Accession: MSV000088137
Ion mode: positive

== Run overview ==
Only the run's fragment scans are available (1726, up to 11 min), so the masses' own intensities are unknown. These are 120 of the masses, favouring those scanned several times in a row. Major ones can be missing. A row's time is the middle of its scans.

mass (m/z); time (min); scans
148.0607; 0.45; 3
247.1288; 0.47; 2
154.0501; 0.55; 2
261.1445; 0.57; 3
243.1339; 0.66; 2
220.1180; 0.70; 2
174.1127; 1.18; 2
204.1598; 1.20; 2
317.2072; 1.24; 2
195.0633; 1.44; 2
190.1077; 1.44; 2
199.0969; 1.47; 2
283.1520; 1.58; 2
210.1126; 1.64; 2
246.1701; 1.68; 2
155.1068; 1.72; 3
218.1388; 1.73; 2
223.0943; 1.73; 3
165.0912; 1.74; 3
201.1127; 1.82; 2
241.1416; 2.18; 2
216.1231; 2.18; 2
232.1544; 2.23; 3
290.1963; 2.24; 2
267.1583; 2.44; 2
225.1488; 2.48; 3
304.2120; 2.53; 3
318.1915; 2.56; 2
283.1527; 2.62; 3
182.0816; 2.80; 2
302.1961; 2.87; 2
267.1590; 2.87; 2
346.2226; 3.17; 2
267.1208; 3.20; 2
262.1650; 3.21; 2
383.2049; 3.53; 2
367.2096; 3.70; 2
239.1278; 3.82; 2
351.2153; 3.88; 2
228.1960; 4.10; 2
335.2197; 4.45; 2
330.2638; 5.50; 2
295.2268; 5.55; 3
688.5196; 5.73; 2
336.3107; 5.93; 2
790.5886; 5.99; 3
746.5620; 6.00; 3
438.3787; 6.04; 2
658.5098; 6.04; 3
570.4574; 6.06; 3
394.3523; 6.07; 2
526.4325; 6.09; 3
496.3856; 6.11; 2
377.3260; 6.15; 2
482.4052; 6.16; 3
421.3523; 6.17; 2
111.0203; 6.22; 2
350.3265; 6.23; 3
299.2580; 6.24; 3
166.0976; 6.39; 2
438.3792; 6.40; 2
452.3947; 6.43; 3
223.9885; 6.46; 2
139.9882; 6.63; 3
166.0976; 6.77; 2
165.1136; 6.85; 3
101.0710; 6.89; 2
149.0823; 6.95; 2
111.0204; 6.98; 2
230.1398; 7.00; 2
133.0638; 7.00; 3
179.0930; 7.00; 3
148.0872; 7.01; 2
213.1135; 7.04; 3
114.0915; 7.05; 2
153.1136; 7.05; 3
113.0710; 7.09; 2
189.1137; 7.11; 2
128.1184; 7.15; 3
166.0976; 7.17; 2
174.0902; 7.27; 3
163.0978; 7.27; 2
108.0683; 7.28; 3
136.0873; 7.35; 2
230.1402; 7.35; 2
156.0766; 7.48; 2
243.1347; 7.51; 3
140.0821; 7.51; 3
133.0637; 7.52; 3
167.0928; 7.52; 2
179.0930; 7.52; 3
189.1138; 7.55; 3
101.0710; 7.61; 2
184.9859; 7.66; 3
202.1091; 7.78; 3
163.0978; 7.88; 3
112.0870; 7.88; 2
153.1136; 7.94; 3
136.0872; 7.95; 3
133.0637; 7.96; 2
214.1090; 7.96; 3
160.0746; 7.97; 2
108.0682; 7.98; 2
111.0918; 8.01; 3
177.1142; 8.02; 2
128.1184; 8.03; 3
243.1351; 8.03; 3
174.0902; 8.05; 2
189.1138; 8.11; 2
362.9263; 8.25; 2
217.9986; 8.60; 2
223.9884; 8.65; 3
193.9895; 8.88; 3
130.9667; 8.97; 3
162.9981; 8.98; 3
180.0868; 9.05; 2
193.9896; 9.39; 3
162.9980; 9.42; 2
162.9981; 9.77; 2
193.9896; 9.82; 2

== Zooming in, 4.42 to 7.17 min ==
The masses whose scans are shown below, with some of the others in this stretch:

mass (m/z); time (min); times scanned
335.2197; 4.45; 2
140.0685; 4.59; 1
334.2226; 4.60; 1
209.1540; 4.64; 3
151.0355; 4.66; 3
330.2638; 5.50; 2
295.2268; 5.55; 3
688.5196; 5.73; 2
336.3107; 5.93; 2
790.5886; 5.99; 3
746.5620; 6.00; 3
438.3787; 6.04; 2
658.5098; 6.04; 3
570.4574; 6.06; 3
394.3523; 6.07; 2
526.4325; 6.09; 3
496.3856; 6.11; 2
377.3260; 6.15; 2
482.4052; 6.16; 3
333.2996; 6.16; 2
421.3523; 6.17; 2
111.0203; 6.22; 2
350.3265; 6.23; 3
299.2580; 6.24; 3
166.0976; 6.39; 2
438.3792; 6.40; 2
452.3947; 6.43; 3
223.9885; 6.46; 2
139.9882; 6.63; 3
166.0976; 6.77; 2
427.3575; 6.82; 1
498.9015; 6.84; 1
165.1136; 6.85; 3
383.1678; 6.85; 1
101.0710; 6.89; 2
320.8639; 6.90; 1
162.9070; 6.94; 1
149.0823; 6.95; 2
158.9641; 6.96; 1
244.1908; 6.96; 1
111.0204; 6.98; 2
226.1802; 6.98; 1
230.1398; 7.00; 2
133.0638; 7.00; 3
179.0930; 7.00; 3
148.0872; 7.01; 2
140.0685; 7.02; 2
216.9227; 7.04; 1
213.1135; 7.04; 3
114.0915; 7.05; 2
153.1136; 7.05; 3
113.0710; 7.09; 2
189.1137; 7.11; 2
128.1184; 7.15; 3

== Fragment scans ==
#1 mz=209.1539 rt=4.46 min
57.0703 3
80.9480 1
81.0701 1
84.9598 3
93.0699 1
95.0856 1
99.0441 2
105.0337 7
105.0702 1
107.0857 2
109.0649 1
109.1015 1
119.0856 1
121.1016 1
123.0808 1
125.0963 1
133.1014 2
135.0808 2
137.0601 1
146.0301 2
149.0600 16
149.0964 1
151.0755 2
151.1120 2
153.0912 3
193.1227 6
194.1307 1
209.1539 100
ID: Tentative composition C13H21O2+.
Annotated peaks:
209.1539 = C13H21O2+ precursor
193.1227 = C12H17O2+ (CH4 lost)
153.0912 = C9H13O2+ (C4H8 lost)
151.1120 = C10H15O+ (C3H6O lost)
151.0755 = C9H11O2+ (C4H10 lost)
149.0964 = C10H13O+ (C3H8O lost)
137.0601 = C8H9O2+ (C5H12 lost)
135.0808 = C9H11O+ (C4H10O lost)
133.1014 = C10H13+ (C3H8O2 lost)
125.0963 = C8H13O+ (C5H8O lost)
123.0808 = C8H11O+ (C5H10O lost)
121.1016 = C9H13+ (C4H8O2 lost)
119.0856 = C9H11+ (C4H10O2 lost)
109.1015 = C8H13+
109.0649 = C7H9O+
107.0857 = C8H11+
105.0702 = C8H9+
105.0337 = C7H5O+
99.0441 = C5H7O2+
95.0856 = C7H11+
93.0699 = C7H9+
81.0701 = C6H9+
57.0703 = C4H9+

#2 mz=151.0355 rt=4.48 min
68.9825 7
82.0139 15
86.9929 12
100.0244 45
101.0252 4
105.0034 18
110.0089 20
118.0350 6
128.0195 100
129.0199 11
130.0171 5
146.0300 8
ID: Probably not a sample metabolite as such: magnesium adduct ion, MgC5H7N2O2+.

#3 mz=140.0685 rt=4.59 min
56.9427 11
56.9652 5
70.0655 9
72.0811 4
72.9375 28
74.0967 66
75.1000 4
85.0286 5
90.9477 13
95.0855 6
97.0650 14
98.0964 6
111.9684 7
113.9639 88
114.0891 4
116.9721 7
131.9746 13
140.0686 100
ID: Low-mass fragments fit 70.0655 C4H8N+.

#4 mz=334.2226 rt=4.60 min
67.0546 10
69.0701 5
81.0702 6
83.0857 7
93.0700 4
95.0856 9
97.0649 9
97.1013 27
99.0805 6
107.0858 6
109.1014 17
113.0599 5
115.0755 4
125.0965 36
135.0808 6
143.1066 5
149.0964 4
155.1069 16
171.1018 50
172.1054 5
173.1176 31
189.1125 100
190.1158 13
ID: C16H32NO6+; most likely C16H28O6 as [M+NH4]+. No structure assigned.
Annotated peaks:
189.1125 = C9H17O4+
173.1176 = C9H17O3+
171.1018 = C9H15O3+
155.1069 = C9H15O2+
149.0964 = C10H13O+
143.1066 = C8H15O2+
135.0808 = C9H11O+
125.0965 = C8H13O+
115.0755 = C6H11O2+
113.0599 = C6H9O2+
109.1014 = C8H13+
107.0858 = C8H11+
99.0805 = C6H11O+
97.1013 = C7H13+
97.0649 = C6H9O+
95.0856 = C7H11+
93.0700 = C7H9+
83.0857 = C6H11+
81.0702 = C6H9+
69.0701 = C5H9+
67.0546 = C5H7+
Structure candidates for C16H28O6 [M+NH4]+, most likely first:
9-(hexanoyloxymethoxy)-9-oxononanoic acid, CCCCCC(=O)OCOC(=O)CCCCCCCC(=O)O (0.29)
something else (0.71)

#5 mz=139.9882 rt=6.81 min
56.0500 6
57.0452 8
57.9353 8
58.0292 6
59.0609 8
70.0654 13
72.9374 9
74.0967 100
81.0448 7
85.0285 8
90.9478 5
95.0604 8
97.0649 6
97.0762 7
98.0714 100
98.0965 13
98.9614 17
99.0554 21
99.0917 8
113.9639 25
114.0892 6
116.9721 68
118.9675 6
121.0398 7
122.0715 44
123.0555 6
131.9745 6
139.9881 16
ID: No confident match or formula.

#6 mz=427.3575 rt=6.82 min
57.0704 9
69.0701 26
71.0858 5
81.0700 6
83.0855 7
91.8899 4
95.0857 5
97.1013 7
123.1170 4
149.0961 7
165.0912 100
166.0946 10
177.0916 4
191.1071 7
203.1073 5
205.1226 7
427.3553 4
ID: C29H47O2+; most likely C29H46O2 as [M+H]+. No structure assigned. Class: Prenol lipids.
Annotated peaks:
427.3553 = C29H47O2+ precursor
205.1226 = C13H17O2+
203.1073 = C13H15O2+
191.1071 = C12H15O2+
177.0916 = C11H13O2+
165.0912 = C10H13O2+
149.0961 = C10H13O+
123.1170 = C9H15+
97.1013 = C7H13+
95.0857 = C7H11+
83.0855 = C6H11+
81.0700 = C6H9+
71.0858 = C5H11+
69.0701 = C5H9+
57.0704 = C4H9+
Structure candidates for C29H46O2 [M+H]+, most likely first:
CC(C)=CCCC(C)=CCCC(C)CCCC1(C)CCc2c(C)c(O)c(C)c(C)c2O1 (0.49)
something else (0.51)

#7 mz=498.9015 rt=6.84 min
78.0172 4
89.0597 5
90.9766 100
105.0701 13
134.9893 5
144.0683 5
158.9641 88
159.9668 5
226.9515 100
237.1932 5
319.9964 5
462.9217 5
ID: Likely salt cluster ion.

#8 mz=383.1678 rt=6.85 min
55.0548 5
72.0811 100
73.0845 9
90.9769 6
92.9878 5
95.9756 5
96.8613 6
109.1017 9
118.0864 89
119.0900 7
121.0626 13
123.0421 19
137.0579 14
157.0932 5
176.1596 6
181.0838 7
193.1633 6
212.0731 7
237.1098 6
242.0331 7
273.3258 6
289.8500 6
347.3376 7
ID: Tentative composition C17H28NaO8+. Another ion of the same compound would help confirm this. Much of the strong signal is not assigned to this ion.

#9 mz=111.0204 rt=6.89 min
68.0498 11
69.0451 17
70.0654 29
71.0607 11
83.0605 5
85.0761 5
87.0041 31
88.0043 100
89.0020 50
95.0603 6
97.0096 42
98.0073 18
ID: Not annotated.

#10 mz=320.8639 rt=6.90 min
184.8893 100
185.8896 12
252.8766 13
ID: Likely inorganic or metal-containing ion.

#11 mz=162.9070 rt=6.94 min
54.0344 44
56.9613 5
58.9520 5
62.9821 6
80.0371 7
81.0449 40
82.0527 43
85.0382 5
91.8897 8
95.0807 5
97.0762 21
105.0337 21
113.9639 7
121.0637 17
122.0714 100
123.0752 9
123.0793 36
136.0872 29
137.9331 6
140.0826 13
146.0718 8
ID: Unknown.

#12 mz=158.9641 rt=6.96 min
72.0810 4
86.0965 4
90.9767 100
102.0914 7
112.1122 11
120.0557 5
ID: Unassigned.

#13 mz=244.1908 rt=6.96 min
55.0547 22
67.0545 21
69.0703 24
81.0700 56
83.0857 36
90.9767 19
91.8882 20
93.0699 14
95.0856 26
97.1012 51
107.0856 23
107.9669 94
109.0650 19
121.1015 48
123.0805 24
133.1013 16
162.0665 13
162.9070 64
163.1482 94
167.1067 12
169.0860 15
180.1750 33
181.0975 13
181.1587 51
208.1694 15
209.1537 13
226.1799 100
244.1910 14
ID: C13H26NO3+; most likely C13H25NO3 as [M+H]+. No structure assigned.
Annotated peaks:
244.1910 = C13H26NO3+ precursor
226.1799 = C13H24NO2+ (H2O lost)
209.1537 = C13H21O2+ (H2O + NH3 lost)
208.1694 = C13H22NO+ (2 H2O lost)
181.1587 = C12H21O+ (CH5NO2 lost)
180.1750 = C12H22N+ (CH2O2 + H2O lost)
167.1067 = C10H15O2+
163.1482 = C12H19+
133.1013 = C10H13+
123.0805 = C8H11O+
121.1015 = C9H13+
109.0650 = C7H9O+
107.0856 = C8H11+
97.1012 = C7H13+
95.0856 = C7H11+
93.0699 = C7H9+
83.0857 = C6H11+
81.0700 = C6H9+
69.0703 = C5H9+
67.0545 = C5H7+
55.0547 = C4H7+

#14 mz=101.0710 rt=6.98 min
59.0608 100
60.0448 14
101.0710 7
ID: C4H9N2O+; most likely C4H8N2O as [M+H]+. No structure assigned. Class: Carboxylic acids and derivatives.
Annotated peaks:
101.0710 = C4H9N2O+ precursor
60.0448 = C2H6NO+ (C2H3N lost)
59.0608 = C2H7N2+ (C2H2O lost)
Structure candidates for C4H8N2O [M+H]+, most likely first:
N-(1-aminoethylidene)acetamide, CC(=O)N=C(C)N (0.20)
N-(methyliminomethyl)acetamide, CN=CNC(C)=O (0.05)
something else (0.75)

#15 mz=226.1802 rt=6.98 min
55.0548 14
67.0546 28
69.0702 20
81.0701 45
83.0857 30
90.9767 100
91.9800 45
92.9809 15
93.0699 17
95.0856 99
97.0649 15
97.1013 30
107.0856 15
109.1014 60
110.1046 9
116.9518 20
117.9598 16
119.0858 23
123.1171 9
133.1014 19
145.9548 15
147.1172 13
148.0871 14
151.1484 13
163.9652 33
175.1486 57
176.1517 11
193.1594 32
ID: Comes out with scan 13, and the two masses fit one molecule, C13H25NO3, as [M+H]+ there and [M+H-H2O]+ here. So this ion is probably C13H24NO2+.
Annotated peaks:
151.1484 = C11H19+ (C2H5NO2 lost)
147.1172 = C11H15+
133.1014 = C10H13+
123.1171 = C9H15+
119.0858 = C9H11+
109.1014 = C8H13+
107.0856 = C8H11+
97.1013 = C7H13+
97.0649 = C6H9O+
95.0856 = C7H11+
93.0699 = C7H9+
83.0857 = C6H11+
81.0701 = C6H9+
69.0702 = C5H9+
67.0546 = C5H7+
55.0548 = C4H7+

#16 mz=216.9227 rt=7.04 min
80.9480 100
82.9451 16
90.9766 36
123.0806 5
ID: Likely inorganic or metal-containing ion.

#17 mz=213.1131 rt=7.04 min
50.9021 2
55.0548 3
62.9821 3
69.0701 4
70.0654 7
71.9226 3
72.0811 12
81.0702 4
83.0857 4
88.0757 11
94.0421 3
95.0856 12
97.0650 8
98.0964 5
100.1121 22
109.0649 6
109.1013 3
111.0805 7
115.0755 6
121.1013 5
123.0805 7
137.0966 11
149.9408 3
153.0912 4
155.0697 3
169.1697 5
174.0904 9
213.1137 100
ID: Neutral losses: C2H4O2 to 153.0912, C5H8O4 to 81.0702. Low-mass fragments fit 153.0912 C9H13O2+, 137.0966 C9H13O+, 123.0805 C8H11O+, 121.1013 C9H13+, 115.0755 C6H11O2+, 111.0805 C7H11O+, 109.1013 C8H13+, 109.0649 C7H9O+, 97.0650 C6H9O+, 95.0856 C7H11+, 88.0757 C4H10NO+, 83.0857 C6H11+, 81.0702 C6H9+, 72.0811 C4H10N+, 70.0654 C4H8N+, 69.0701 C5H9+, 55.0548 C4H7+. Commonly read as 70.0654 (proline immonium), though other structures fit.

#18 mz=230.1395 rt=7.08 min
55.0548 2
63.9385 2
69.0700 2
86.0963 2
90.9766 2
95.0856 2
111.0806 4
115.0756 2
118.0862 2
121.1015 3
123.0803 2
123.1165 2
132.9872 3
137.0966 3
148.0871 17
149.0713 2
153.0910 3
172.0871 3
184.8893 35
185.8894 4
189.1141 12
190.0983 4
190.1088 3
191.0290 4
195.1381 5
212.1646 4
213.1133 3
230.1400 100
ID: Tentative composition C12H16N5+. The call may need more than this one scan.

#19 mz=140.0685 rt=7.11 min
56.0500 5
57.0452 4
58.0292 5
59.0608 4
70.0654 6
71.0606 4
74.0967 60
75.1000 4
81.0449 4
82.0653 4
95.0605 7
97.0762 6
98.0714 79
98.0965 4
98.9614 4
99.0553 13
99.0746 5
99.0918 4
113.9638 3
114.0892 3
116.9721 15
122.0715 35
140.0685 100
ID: Low-mass fragments fit 99.0553 C4H7N2O+, 98.0714 C4H8N3+, 95.0605 C5H7N2+, 81.0449 C4H5N2+, 71.0606 C3H7N2+, 70.0654 C4H8N+, 59.0608 C2H7N2+, 58.0292 C2H4NO+, 56.0500 C3H6N+.

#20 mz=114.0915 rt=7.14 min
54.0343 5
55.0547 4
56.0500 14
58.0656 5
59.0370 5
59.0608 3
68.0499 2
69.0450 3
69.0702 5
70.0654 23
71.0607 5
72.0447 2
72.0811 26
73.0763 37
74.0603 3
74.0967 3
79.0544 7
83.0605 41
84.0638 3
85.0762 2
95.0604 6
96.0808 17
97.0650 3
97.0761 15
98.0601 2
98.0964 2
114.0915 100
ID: C6H12NO+; most likely C6H11NO as [M+H]+. No structure assigned.
Annotated peaks:
114.0915 = C6H12NO+ precursor
98.0601 = C5H8NO+ (CH4 lost)
97.0650 = C6H9O+ (NH3 lost)
96.0808 = C6H10N+ (H2O lost)
79.0544 = C6H7+ (H2O + NH3 lost)
74.0603 = C3H8NO+ (C3H4 lost)
72.0811 = C4H10N+ (C2H2O lost)
72.0447 = C3H6NO+ (C3H6 lost)
70.0654 = C4H8N+ (C2H4O lost)
69.0702 = C5H9+ (CH3NO lost)
68.0499 = C4H6N+ (C2H6O lost)
58.0656 = C3H8N+ (C3H4O lost)
56.0500 = C3H6N+ (C3H6O lost)
55.0547 = C4H7+ (C2H5NO lost)
54.0343 = C3H4N+ (C3H8O lost)

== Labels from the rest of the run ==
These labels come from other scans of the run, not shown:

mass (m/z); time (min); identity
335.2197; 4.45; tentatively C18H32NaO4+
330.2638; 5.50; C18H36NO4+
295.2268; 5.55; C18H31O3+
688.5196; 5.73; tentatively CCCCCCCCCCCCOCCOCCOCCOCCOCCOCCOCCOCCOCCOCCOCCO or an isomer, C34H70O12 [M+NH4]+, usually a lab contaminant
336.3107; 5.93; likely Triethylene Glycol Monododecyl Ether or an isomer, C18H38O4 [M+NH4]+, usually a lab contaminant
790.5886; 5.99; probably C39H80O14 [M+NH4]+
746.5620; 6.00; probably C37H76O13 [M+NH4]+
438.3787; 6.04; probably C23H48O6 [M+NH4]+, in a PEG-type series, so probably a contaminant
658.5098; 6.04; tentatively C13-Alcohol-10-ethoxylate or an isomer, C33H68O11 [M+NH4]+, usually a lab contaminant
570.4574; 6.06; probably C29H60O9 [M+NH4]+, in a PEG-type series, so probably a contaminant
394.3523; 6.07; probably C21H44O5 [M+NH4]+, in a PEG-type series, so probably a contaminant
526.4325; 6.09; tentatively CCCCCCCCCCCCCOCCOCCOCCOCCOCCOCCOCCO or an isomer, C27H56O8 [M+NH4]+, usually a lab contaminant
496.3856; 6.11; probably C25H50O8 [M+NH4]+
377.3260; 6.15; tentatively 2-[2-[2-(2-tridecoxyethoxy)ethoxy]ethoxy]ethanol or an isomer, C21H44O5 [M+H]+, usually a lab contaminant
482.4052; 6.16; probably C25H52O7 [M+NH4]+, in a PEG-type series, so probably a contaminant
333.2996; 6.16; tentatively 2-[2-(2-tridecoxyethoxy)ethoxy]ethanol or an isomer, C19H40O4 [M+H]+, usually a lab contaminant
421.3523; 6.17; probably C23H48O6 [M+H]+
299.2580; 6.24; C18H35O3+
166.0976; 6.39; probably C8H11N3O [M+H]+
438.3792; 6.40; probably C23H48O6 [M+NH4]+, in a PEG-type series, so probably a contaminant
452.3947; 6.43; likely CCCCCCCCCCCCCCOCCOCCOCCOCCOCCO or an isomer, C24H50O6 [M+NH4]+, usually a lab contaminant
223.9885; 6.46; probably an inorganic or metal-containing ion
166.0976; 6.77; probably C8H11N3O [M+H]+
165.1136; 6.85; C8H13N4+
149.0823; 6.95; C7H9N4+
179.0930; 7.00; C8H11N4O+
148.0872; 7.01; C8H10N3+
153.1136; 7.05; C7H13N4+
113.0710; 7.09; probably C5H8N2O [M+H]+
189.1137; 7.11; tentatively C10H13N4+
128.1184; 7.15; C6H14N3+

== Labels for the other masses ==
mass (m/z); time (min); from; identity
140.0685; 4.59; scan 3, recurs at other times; no label (perhaps background, or a peak's tail)
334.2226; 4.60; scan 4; probably C16H28O6 [M+NH4]+
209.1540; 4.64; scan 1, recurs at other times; tentatively C13H21O2+ (perhaps background, or a peak's tail)
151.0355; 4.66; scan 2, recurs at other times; probably a magnesium adduct ion (perhaps background, or a peak's tail)
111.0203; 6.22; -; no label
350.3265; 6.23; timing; probably [M+NH4]+ of the molecule that gives 333.2996 (tentatively 2-[2-(2-tridecoxyethoxy)ethoxy]ethanol or an isomer), usually a lab contaminant
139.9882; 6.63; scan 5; no label
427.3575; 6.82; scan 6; probably C29H46O2 [M+H]+
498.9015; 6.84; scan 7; probably a salt cluster ion
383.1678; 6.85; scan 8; tentatively C17H28NaO8+ (the spectrum may be mixed)
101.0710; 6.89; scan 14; probably C4H8N2O [M+H]+
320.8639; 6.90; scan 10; probably an inorganic or metal-containing ion
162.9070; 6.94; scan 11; no label
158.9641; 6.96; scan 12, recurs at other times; no label (perhaps background, or a peak's tail)
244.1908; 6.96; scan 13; probably C13H25NO3 [M+H]+
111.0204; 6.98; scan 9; no label
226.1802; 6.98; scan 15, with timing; probably [M+H-H2O]+ of the molecule that gives 244.1908 (C13H25NO3)
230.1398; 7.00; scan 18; tentatively C12H16N5+
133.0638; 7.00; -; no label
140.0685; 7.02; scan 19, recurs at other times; no label (perhaps background, or a peak's tail)
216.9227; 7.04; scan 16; probably an inorganic or metal-containing ion
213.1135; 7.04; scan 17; no label
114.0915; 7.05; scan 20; probably C6H11NO [M+H]+

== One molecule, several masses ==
- At 6.16 min, 2 masses probably come from one molecule, tentatively 2-[2-(2-tridecoxyethoxy)ethoxy]ethanol or an isomer (C19H40O4), usually a lab contaminant: 333.2996 [M+H]+ and 350.3265 [M+NH4]+.
- At 6.96 min, 2 masses probably come from one molecule, C13H25NO3: 244.1908 [M+H]+ and 226.1802 [M+H-H2O]+.